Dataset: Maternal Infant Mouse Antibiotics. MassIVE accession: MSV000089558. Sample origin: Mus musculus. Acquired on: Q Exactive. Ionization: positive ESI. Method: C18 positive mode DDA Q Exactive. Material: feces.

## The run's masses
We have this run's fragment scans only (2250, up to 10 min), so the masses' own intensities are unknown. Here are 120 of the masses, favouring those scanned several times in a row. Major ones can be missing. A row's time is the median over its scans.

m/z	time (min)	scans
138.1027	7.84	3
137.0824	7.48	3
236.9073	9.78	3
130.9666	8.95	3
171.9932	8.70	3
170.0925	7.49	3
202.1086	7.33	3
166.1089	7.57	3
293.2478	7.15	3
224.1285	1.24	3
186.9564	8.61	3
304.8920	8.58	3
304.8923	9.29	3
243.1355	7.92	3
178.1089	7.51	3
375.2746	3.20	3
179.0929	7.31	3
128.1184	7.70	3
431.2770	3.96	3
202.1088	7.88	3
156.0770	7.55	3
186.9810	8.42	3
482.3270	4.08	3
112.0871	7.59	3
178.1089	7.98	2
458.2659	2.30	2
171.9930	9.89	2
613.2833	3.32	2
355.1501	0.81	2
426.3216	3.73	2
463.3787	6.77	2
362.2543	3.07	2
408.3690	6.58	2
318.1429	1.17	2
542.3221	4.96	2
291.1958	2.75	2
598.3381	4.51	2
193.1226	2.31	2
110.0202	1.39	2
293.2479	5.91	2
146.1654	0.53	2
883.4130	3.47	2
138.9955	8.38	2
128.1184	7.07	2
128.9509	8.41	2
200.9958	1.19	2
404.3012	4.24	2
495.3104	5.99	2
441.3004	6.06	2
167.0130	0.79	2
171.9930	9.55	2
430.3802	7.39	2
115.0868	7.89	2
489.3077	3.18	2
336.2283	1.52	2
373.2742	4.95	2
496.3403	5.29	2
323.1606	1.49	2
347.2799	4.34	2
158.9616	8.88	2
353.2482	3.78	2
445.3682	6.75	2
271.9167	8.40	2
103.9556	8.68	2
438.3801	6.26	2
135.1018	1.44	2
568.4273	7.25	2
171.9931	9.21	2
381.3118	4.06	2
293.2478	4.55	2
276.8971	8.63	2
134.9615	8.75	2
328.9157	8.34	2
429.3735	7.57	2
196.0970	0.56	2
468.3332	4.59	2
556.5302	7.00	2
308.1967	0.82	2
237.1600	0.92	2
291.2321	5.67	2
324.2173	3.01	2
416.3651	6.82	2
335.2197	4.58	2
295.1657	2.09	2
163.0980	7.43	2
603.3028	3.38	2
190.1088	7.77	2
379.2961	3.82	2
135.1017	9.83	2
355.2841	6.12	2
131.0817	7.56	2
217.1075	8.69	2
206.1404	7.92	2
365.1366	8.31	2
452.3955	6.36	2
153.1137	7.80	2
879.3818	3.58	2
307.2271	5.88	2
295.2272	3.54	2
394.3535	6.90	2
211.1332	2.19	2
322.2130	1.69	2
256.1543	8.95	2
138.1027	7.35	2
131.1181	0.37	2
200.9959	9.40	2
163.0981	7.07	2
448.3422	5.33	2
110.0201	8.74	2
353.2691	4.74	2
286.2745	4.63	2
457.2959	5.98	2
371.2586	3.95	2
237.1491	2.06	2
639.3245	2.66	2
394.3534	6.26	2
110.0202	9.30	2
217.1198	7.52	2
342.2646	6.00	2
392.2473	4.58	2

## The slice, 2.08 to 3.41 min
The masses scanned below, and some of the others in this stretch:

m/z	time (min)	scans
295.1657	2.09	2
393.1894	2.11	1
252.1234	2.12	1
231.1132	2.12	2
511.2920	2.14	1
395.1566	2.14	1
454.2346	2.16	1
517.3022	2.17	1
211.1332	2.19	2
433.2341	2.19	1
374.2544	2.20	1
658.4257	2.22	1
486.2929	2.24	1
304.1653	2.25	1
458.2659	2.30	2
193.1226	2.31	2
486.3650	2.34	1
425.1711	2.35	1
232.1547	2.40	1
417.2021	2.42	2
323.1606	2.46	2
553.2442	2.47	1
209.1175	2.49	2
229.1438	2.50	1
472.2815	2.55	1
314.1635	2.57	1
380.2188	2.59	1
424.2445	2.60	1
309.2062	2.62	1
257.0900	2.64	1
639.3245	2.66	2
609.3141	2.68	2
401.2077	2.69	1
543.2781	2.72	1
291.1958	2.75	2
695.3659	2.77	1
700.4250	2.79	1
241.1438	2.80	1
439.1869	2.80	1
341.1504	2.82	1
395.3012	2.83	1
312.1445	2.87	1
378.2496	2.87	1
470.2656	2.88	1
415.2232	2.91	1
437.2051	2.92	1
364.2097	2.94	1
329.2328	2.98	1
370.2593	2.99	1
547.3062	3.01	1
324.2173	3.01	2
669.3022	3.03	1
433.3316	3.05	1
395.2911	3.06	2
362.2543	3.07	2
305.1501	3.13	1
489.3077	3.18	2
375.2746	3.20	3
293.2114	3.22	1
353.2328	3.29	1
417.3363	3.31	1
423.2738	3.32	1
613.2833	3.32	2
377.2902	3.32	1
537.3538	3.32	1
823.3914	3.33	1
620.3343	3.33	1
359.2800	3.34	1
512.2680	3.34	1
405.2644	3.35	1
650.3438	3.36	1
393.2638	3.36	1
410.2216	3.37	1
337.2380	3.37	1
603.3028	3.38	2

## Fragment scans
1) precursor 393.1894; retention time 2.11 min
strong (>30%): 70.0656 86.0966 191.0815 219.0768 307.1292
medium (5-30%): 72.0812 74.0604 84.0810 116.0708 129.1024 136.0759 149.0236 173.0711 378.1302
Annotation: Low-mass fragments fit 136.0759 C8H10NO+, 129.1024 C6H13N2O+, 116.0708 C5H10NO2+, 86.0966 C5H12N+, 84.0810 C5H10N+, 74.0604 C3H8NO+, 72.0812 C4H10N+, 70.0656 C4H8N+. Often a marker: 86.0966 (leucine or isoleucine immonium), 84.0810 (lysine or pipecolate immonium), 70.0656 (proline immonium); isomers are possible.

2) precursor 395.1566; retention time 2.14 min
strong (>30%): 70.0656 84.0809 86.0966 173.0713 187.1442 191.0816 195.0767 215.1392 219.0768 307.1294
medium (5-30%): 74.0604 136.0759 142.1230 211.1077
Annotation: Ion formula C17H23N4O7+; adduct and structure open.
Peaks:
307.1294 C15H19N2O5+ (C2H4N2O2 lost)
219.0768 C11H11N2O3+
215.1392 C10H19N2O3+
211.1077 C10H15N2O3+
195.0767 C9H11N2O3+
191.0816 C10H11N2O2+
187.1442 C9H19N2O2+
173.0713 C10H9N2O+
142.1230 C8H16NO+
136.0759 C8H10NO+
86.0966 C5H12N+
84.0809 C5H10N+
74.0604 C3H8NO+
70.0656 C4H8N+

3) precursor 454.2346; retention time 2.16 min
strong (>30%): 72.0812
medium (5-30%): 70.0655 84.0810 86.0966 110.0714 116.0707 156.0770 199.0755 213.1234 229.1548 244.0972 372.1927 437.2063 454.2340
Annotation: Best ion formula, uncertain: C25H32N3O5+.
Peaks:
454.2340 precursor
372.1927 C20H26N3O4+ (C5H6O lost)
244.0972 C14H14NO3+
229.1548 C11H21N2O3+
213.1234 C10H17N2O3+
199.0755 C13H11O2+
156.0770 C6H10N3O2+
116.0707 C5H10NO2+
110.0714 C5H8N3+
86.0966 C5H12N+
84.0810 C5H10N+
72.0812 C4H10N+
70.0655 C4H8N+

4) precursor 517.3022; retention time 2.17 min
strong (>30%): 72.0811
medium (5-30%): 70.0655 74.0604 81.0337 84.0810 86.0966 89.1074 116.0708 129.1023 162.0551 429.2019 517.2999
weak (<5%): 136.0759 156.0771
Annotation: [M+NH4]+ of C28H33N7O2; a weak lead is osimertinib, C=CC(=O)Nc1cc(Nc2nccc(-c3cn(C)c4ccccc34)n2)c(OC)cc1N(C)CCN(C)C or something close to it.
Candidates for C28H33N7O2 [M+NH4]+, with the chance of each:
osimertinib, C=CC(=O)Nc1cc(Nc2nccc(-c3cn(C)c4ccccc34)n2)c(OC)cc1N(C)CCN(C)C, p=10%
other, p=90%
Peaks:
517.2999 precursor
162.0551 C9H8NO2+
156.0771 C6H10N3O2+
136.0759 C8H10NO+
129.1023 C6H13N2O+
116.0708 C5H10NO2+
89.1074 C4H13N2+
86.0966 C5H12N+
84.0810 C5H10N+
81.0337 C5H5O+
74.0604 C3H8NO+
72.0811 C4H10N+
70.0655 C4H8N+

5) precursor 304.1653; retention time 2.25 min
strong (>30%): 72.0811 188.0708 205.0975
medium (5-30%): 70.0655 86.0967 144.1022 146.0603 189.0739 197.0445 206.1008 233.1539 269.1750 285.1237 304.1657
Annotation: Tentative: Val-trp (C16H21N3O3, [M+H]+), CC(C)C(N)C(=O)NC(Cc1c[nH]c2ccccc12)C(=O)O, or a close isomer. Belongs to Carboxylic acids and derivatives.
Peaks:
304.1657 precursor
205.0975 C11H13N2O2+ (C5H9NO lost)
188.0708 C11H10NO2+
146.0603 C9H8NO+
144.1022 C7H14NO2+
86.0967 C5H12N+
72.0811 C4H10N+
70.0655 C4H8N+

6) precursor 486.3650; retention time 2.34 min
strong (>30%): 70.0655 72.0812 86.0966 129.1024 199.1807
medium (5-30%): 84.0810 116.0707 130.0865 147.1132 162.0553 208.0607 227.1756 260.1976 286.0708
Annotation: Ion C24H48N5O5+, likely [M+H]+ of C24H47N5O5; structure open. Class: Polypeptides.
Candidates for C24H47N5O5 [M+H]+, with the chance of each:
CCC(C)C(N)C(=O)NC(C(=O)NC(C(=O)NC(CCCCN)C(=O)O)C(C)CC)C(C)CC (in silico), p=8%
CCC(C)C(N)C(=O)NC(C(=O)NC(CC(C)C)C(=O)NC(CCCCN)C(=O)O)C(C)CC (in silico), p=3%
other, p=89%
Peaks:
260.1976 C12H26N3O3+
227.1756 C12H23N2O2+
208.0607 C10H10NO4+
199.1807 C11H23N2O+
162.0553 C9H8NO2+
147.1132 C6H15N2O2+
130.0865 C6H12NO2+
129.1024 C6H13N2O+
116.0707 C5H10NO2+
86.0966 C5H12N+
84.0810 C5H10N+
72.0812 C4H10N+
70.0655 C4H8N+

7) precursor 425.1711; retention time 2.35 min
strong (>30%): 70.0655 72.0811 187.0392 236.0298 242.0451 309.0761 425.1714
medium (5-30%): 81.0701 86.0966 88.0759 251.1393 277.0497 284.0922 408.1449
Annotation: Formula only (level 4): C23H24N2O6, [M+H]+.
Peaks:
425.1714 precursor
408.1449 C23H22NO6+ (NH3 lost)
309.0761 C18H13O5+
284.0922 C16H14NO4+
277.0497 C17H9O4+
251.1393 C13H19N2O3+
242.0451 C13H8NO4+
187.0392 C11H7O3+
88.0759 C4H10NO+
86.0966 C5H12N+
81.0701 C6H9+
72.0811 C4H10N+
70.0655 C4H8N+

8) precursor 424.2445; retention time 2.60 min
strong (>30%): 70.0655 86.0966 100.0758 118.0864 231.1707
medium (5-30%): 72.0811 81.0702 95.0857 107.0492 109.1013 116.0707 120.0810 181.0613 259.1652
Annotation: Ion C21H34N3O6+, likely [M+H]+ of C21H33N3O6; structure open. Class: Carboxylic acids and derivatives.
Peaks:
259.1652 C12H23N2O4+
231.1707 C11H23N2O3+
181.0613 C8H9N2O3+
120.0810 C8H10N+
118.0864 C5H12NO2+
116.0707 C5H10NO2+
109.1013 C8H13+
107.0492 C7H7O+
100.0758 C5H10NO+
95.0857 C7H11+
86.0966 C5H12N+
81.0702 C6H9+
72.0811 C4H10N+
70.0655 C4H8N+

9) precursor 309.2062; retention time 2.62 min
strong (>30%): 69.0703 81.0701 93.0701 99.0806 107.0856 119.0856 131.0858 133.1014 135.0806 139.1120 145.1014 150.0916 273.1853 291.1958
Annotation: Ion formula C18H29O4+; adduct and structure open.
Peaks:
291.1958 C18H27O3+ (H2O lost)
273.1853 C18H25O2+ (2 H2O lost)
145.1014 C11H13+
139.1120 C9H15O+
135.0806 C9H11O+
133.1014 C10H13+
131.0858 C10H11+
119.0856 C9H11+
107.0856 C8H11+
99.0806 C6H11O+
93.0701 C7H9+
81.0701 C6H9+
69.0703 C5H9+

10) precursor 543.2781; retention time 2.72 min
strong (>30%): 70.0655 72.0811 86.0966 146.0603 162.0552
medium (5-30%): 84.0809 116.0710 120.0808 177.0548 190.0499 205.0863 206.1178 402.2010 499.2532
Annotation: Ion C26H40N4NaO7+, likely [M+Na]+ of C26H40N4O7; structure open. Class: Carboxylic acids and derivatives. Another ion of the same compound would help confirm this.
Peaks:
499.2532 C24H36N4NaO6+ (C2H4O lost)
402.2010 C19H29N3NaO5+
206.1178 C12H16NO2+
205.0863 C12H13O3+
190.0499 C10H8NO3+
177.0548 C10H9O3+
162.0552 C9H8NO2+
146.0603 C9H8NO+
120.0808 C8H10N+
116.0710 C5H10NO2+
86.0966 C5H12N+
84.0809 C5H10N+
72.0811 C4H10N+
70.0655 C4H8N+

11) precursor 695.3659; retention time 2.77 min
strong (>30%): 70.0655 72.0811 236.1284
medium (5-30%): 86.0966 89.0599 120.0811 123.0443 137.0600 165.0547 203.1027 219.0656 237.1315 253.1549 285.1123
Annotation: Tentative formulas, best first: C37H51N4O9+ 0.17. Low-mass fragments fit 137.0600 C8H9O2+, 123.0443 C7H7O2+, 120.0811 C8H10N+, 89.0599 C4H9O2+, 86.0966 C5H12N+, 72.0811 C4H10N+, 70.0655 C4H8N+. Often a marker: 70.0655 (proline immonium); isomers are possible.

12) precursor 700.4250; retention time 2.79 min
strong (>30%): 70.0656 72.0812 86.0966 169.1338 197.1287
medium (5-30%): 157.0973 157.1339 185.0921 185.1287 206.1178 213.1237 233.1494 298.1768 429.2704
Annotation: Ion C32H58N7O10+, likely [M+H]+ of C32H57N7O10; structure open.
Peaks:
298.1768 C14H24N3O4+
233.1494 C10H21N2O4+
213.1237 C10H17N2O3+
206.1178 C12H16NO2+
197.1287 C10H17N2O2+
185.1287 C9H17N2O2+
185.0921 C8H13N2O3+
169.1338 C9H17N2O+
157.1339 C8H17N2O+
157.0973 C7H13N2O2+
86.0966 C5H12N+
72.0812 C4H10N+
70.0656 C4H8N+

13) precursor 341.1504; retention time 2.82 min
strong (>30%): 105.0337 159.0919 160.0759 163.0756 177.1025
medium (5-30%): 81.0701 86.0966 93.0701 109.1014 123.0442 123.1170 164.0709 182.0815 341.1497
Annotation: Ion C19H21N2O4+, likely [M+H]+ of C19H20N2O4; structure open.
Candidates for C19H20N2O4 [M+H]+, with the chance of each:
O=C(CCc1ccc(O)c(O)c1)NCCc1c[nH]c2ccc(O)cc12, p=45%
O=C(CCc1ccc(O)c(O)c1)NCCc1c[nH]c2c(O)cccc12, p=6%
other, p=49%
Peaks:
341.1497 precursor
182.0815 C9H12NO3+
177.1025 C10H13N2O+
164.0709 C9H10NO2+
163.0756 C10H11O2+
160.0759 C10H10NO+
159.0919 C10H11N2+
123.1170 C9H15+
123.0442 C7H7O2+
109.1014 C8H13+
105.0337 C7H5O+
93.0701 C7H9+
86.0966 C5H12N+
81.0701 C6H9+

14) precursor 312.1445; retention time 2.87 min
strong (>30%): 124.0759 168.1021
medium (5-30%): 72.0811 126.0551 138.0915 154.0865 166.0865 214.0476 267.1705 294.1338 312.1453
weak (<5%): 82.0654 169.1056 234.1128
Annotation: Ion C15H22NO6+, likely [M+H]+ of C15H21NO6; structure open.
Peaks:
312.1453 precursor
294.1338 C15H20NO5+ (H2O lost)
234.1128 C13H16NO3+ (C2H6O3 lost)
168.1021 C9H14NO2+
166.0865 C9H12NO2+
154.0865 C8H12NO2+
138.0915 C8H12NO+
126.0551 C6H8NO2+
124.0759 C7H10NO+
82.0654 C5H8N+
72.0811 C4H10N+

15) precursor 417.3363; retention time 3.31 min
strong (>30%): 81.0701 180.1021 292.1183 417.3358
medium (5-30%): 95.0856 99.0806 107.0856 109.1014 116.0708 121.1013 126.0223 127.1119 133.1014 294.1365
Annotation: Low-mass fragments fit 133.1014 C10H13+, 127.1119 C8H15O+, 116.0708 C5H10NO2+, 109.1014 C8H13+, 107.0856 C8H11+, 99.0806 C6H11O+, 95.0856 C7H11+, 81.0701 C6H9+.

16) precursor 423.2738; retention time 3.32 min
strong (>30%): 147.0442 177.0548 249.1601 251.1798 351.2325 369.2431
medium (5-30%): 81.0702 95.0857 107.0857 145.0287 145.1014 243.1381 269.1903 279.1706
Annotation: Best ion formula, uncertain: C24H39O6+.
Candidates for C24H38O6 [M+H]+, with the chance of each:
CC(C=CC(=O)O)C1CCC2C3C(O)C(O)C4CC(O)CCC4(C)C3CC(O)C12C, p=22%
other, p=78%
Peaks:
369.2431 C24H33O3+ (3 H2O lost)
351.2325 C24H31O2+
177.0548 C10H9O3+
147.0442 C9H7O2+
145.1014 C11H13+
145.0287 C9H5O2+
107.0857 C8H11+
95.0857 C7H11+
81.0702 C6H9+

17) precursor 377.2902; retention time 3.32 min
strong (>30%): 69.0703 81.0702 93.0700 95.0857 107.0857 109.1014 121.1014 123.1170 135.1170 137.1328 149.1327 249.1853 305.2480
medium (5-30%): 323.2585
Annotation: Ion C20H41O6+, likely [M+H]+ of C20H40O6; structure open.
Peaks:
323.2585 C20H35O3+ (3 H2O lost)
305.2480 C20H33O2+
149.1327 C11H17+
137.1328 C10H17+
135.1170 C10H15+
123.1170 C9H15+
109.1014 C8H13+
107.0857 C8H11+
95.0857 C7H11+
93.0700 C7H9+
81.0702 C6H9+
69.0703 C5H9+

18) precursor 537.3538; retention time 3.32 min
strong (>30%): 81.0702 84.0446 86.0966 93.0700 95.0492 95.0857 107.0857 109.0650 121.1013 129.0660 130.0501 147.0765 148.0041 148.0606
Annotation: Likely Gln-CA, CC(CCC(=O)NC(CCC(N)=O)C(=O)O)C1CCC2C3C(O)CC4CC(O)CCC4(C)C3CC(O)C12C or a close isomer (C29H48N2O7, [M+H]+). This scan alone may not settle the call.
Peaks:
148.0606 C5H10NO4+
147.0765 C5H11N2O3+
130.0501 C5H8NO3+
129.0660 C5H9N2O2+
109.0650 C7H9O+
107.0857 C8H11+
95.0857 C7H11+
95.0492 C6H7O+
93.0700 C7H9+
86.0966 C5H12N+
84.0446 C4H6NO+
81.0702 C6H9+

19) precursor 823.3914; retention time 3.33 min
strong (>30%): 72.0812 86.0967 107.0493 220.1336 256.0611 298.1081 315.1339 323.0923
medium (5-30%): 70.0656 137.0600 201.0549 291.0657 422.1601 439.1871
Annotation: Low-mass fragments fit 137.0600 C8H9O2+, 107.0493 C7H7O+, 86.0967 C5H12N+, 72.0812 C4H10N+, 70.0656 C4H8N+. Often a marker: 86.0967 (leucine or isoleucine immonium), 70.0656 (proline immonium); isomers are possible.

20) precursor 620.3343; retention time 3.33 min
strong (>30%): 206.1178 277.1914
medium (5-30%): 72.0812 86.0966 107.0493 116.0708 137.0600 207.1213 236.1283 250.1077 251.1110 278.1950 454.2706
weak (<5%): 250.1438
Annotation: Best ion formula, uncertain: C35H46N3O7+. This scan alone may not settle the call.
Peaks:
454.2706 C26H36N3O4+
277.1914 C16H25N2O2+
250.1438 C14H20NO3+
250.1077 C13H16NO4+
236.1283 C13H18NO3+
206.1178 C12H16NO2+
137.0600 C8H9O2+
116.0708 C5H10NO2+
107.0493 C7H7O+
86.0966 C5H12N+
72.0812 C4H10N+

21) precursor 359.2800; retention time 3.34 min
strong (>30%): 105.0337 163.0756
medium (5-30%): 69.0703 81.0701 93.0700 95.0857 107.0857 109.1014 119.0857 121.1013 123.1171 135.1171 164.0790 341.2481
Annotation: Best ion formula, uncertain: C20H39O5+.
Peaks:
163.0756 C10H11O2+
135.1171 C10H15+
123.1171 C9H15+
119.0857 C9H11+
109.1014 C8H13+
107.0857 C8H11+
105.0337 C7H5O+
95.0857 C7H11+
93.0700 C7H9+
81.0701 C6H9+
69.0703 C5H9+

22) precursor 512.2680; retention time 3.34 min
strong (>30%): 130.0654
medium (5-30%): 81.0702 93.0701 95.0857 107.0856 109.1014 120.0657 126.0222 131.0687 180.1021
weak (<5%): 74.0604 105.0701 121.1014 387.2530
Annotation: Ion C26H42NO7S+, likely [M+H]+ of C26H41NO7S; structure open. This scan alone may not settle the call.
Peaks:
387.2530 C24H35O4+
180.1021 C10H14NO2+
130.0654 C9H8N+
126.0222 C2H8NO3S+
120.0657 C4H10NO3+
109.1014 C8H13+
107.0856 C8H11+
105.0701 C8H9+
95.0857 C7H11+
93.0701 C7H9+
81.0702 C6H9+
74.0604 C3H8NO+

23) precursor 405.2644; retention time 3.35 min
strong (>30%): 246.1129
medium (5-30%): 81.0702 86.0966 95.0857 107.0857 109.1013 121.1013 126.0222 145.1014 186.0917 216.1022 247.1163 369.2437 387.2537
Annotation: Mass differences fit H2O to 387.2537, 2 H2O to 369.2437. Low-mass fragments fit 145.1014 C11H13+, 109.1013 C8H13+, 107.0857 C8H11+, 95.0857 C7H11+, 86.0966 C5H12N+, 81.0702 C6H9+. Often a marker: 86.0966 (leucine or isoleucine immonium); isomers are possible.

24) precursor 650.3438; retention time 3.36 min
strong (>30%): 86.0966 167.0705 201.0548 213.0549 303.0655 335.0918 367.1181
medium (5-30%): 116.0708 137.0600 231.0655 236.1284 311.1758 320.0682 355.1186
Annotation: Tentative formulas, best first: C36H48N3O8+ 0.16. Low-mass fragments fit 167.0705 C9H11O3+, 137.0600 C8H9O2+, 116.0708 C5H10NO2+, 86.0966 C5H12N+. Often a marker: 86.0966 (leucine or isoleucine immonium); isomers are possible.

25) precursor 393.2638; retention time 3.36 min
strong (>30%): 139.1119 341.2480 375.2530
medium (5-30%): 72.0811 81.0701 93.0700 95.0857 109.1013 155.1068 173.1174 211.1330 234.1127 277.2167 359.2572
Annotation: Ion formula C23H37O5+; adduct and structure open.
Peaks:
375.2530 C23H35O4+ (H2O lost)
277.2167 C18H29O2+
211.1330 C12H19O3+
173.1174 C9H17O3+
155.1068 C9H15O2+
139.1119 C9H15O+
109.1013 C8H13+
95.0857 C7H11+
93.0700 C7H9+
81.0701 C6H9+

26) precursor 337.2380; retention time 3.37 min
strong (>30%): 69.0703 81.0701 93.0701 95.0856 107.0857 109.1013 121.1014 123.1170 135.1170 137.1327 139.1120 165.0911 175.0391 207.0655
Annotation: Ion C20H33O4+, likely [M+H]+ of C20H32O4; structure open.
Peaks:
165.0911 C10H13O2+
139.1120 C9H15O+
137.1327 C10H17+
135.1170 C10H15+
123.1170 C9H15+
109.1013 C8H13+
107.0857 C8H11+
95.0856 C7H11+
93.0701 C7H9+
81.0701 C6H9+
69.0703 C5H9+

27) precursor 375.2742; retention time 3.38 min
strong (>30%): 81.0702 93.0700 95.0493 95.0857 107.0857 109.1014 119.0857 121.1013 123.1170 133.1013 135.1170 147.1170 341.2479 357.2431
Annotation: Low-mass fragments fit 147.1170 C11H15+, 135.1170 C10H15+, 133.1013 C10H13+, 123.1170 C9H15+, 119.0857 C9H11+, 109.1014 C8H13+, 107.0857 C8H11+, 95.0857 C7H11+, 95.0493 C6H7O+, 93.0700 C7H9+, 81.0702 C6H9+.

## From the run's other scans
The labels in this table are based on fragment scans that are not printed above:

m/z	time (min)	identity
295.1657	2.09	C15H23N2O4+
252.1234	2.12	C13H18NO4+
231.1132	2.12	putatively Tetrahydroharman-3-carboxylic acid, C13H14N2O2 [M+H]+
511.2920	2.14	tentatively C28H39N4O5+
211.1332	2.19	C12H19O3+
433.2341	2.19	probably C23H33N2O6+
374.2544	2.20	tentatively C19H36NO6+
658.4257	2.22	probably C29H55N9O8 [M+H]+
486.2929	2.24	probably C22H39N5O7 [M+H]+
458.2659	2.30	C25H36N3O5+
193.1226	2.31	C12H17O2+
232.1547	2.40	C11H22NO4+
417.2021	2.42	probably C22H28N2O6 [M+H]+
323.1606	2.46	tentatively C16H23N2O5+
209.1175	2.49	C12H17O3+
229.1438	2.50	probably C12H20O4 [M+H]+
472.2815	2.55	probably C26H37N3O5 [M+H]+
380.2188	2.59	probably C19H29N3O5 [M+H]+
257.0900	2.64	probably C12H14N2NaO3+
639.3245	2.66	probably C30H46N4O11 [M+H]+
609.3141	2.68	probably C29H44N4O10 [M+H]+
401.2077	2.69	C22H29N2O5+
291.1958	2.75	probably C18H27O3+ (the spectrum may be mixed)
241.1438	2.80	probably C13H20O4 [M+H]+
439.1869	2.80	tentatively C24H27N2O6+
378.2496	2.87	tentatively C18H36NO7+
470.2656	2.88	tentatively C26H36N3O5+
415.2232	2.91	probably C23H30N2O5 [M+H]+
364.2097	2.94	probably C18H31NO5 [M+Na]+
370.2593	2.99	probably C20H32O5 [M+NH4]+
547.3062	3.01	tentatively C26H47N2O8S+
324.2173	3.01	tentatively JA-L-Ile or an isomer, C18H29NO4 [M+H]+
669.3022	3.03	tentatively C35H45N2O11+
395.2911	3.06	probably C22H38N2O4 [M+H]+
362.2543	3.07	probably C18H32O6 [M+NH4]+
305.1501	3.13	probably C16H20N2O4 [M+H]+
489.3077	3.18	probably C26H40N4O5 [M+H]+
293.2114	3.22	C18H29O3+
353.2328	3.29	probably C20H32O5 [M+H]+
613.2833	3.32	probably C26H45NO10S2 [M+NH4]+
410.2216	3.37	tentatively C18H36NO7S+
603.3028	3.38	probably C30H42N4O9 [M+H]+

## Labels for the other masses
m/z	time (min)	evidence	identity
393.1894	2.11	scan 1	no label
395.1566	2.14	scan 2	C17H23N4O7+
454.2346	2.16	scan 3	tentatively C25H32N3O5+
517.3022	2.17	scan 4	tentatively osimertinib or an isomer, C28H33N7O2 [M+NH4]+
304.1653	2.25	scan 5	tentatively Val-trp or an isomer, C16H21N3O3 [M+H]+
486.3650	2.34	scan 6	probably C24H47N5O5 [M+H]+
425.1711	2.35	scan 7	probably C23H24N2O6 [M+H]+
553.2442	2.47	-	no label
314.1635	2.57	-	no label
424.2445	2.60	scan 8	probably C21H33N3O6 [M+H]+
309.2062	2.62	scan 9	C18H29O4+
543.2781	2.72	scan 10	probably C26H40N4O7 [M+Na]+
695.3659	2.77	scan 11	no label
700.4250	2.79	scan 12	probably C32H57N7O10 [M+H]+
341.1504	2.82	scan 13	probably C19H20N2O4 [M+H]+
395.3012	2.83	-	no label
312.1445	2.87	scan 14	probably C15H21NO6 [M+H]+
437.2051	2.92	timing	probably [M+Na]+ of the molecule that gives 415.2232 (C23H30N2O5)
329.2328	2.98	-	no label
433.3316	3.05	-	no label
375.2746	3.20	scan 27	no label
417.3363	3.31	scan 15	no label
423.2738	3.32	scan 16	tentatively C24H39O6+
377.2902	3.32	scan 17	probably C20H40O6 [M+H]+
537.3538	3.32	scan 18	likely Gln-CA or an isomer, C29H48N2O7 [M+H]+
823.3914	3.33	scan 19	no label
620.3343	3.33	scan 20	tentatively C35H46N3O7+
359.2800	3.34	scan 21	tentatively C20H39O5+
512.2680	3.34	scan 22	probably C26H41NO7S [M+H]+
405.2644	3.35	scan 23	no label
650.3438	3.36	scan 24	no label
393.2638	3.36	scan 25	C23H37O5+
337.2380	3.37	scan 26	probably C20H32O4 [M+H]+

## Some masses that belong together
- At 2.91 min, 2 masses probably come from one molecule, C23H30N2O5: 415.2232 [M+H]+ and 437.2051 [M+Na]+.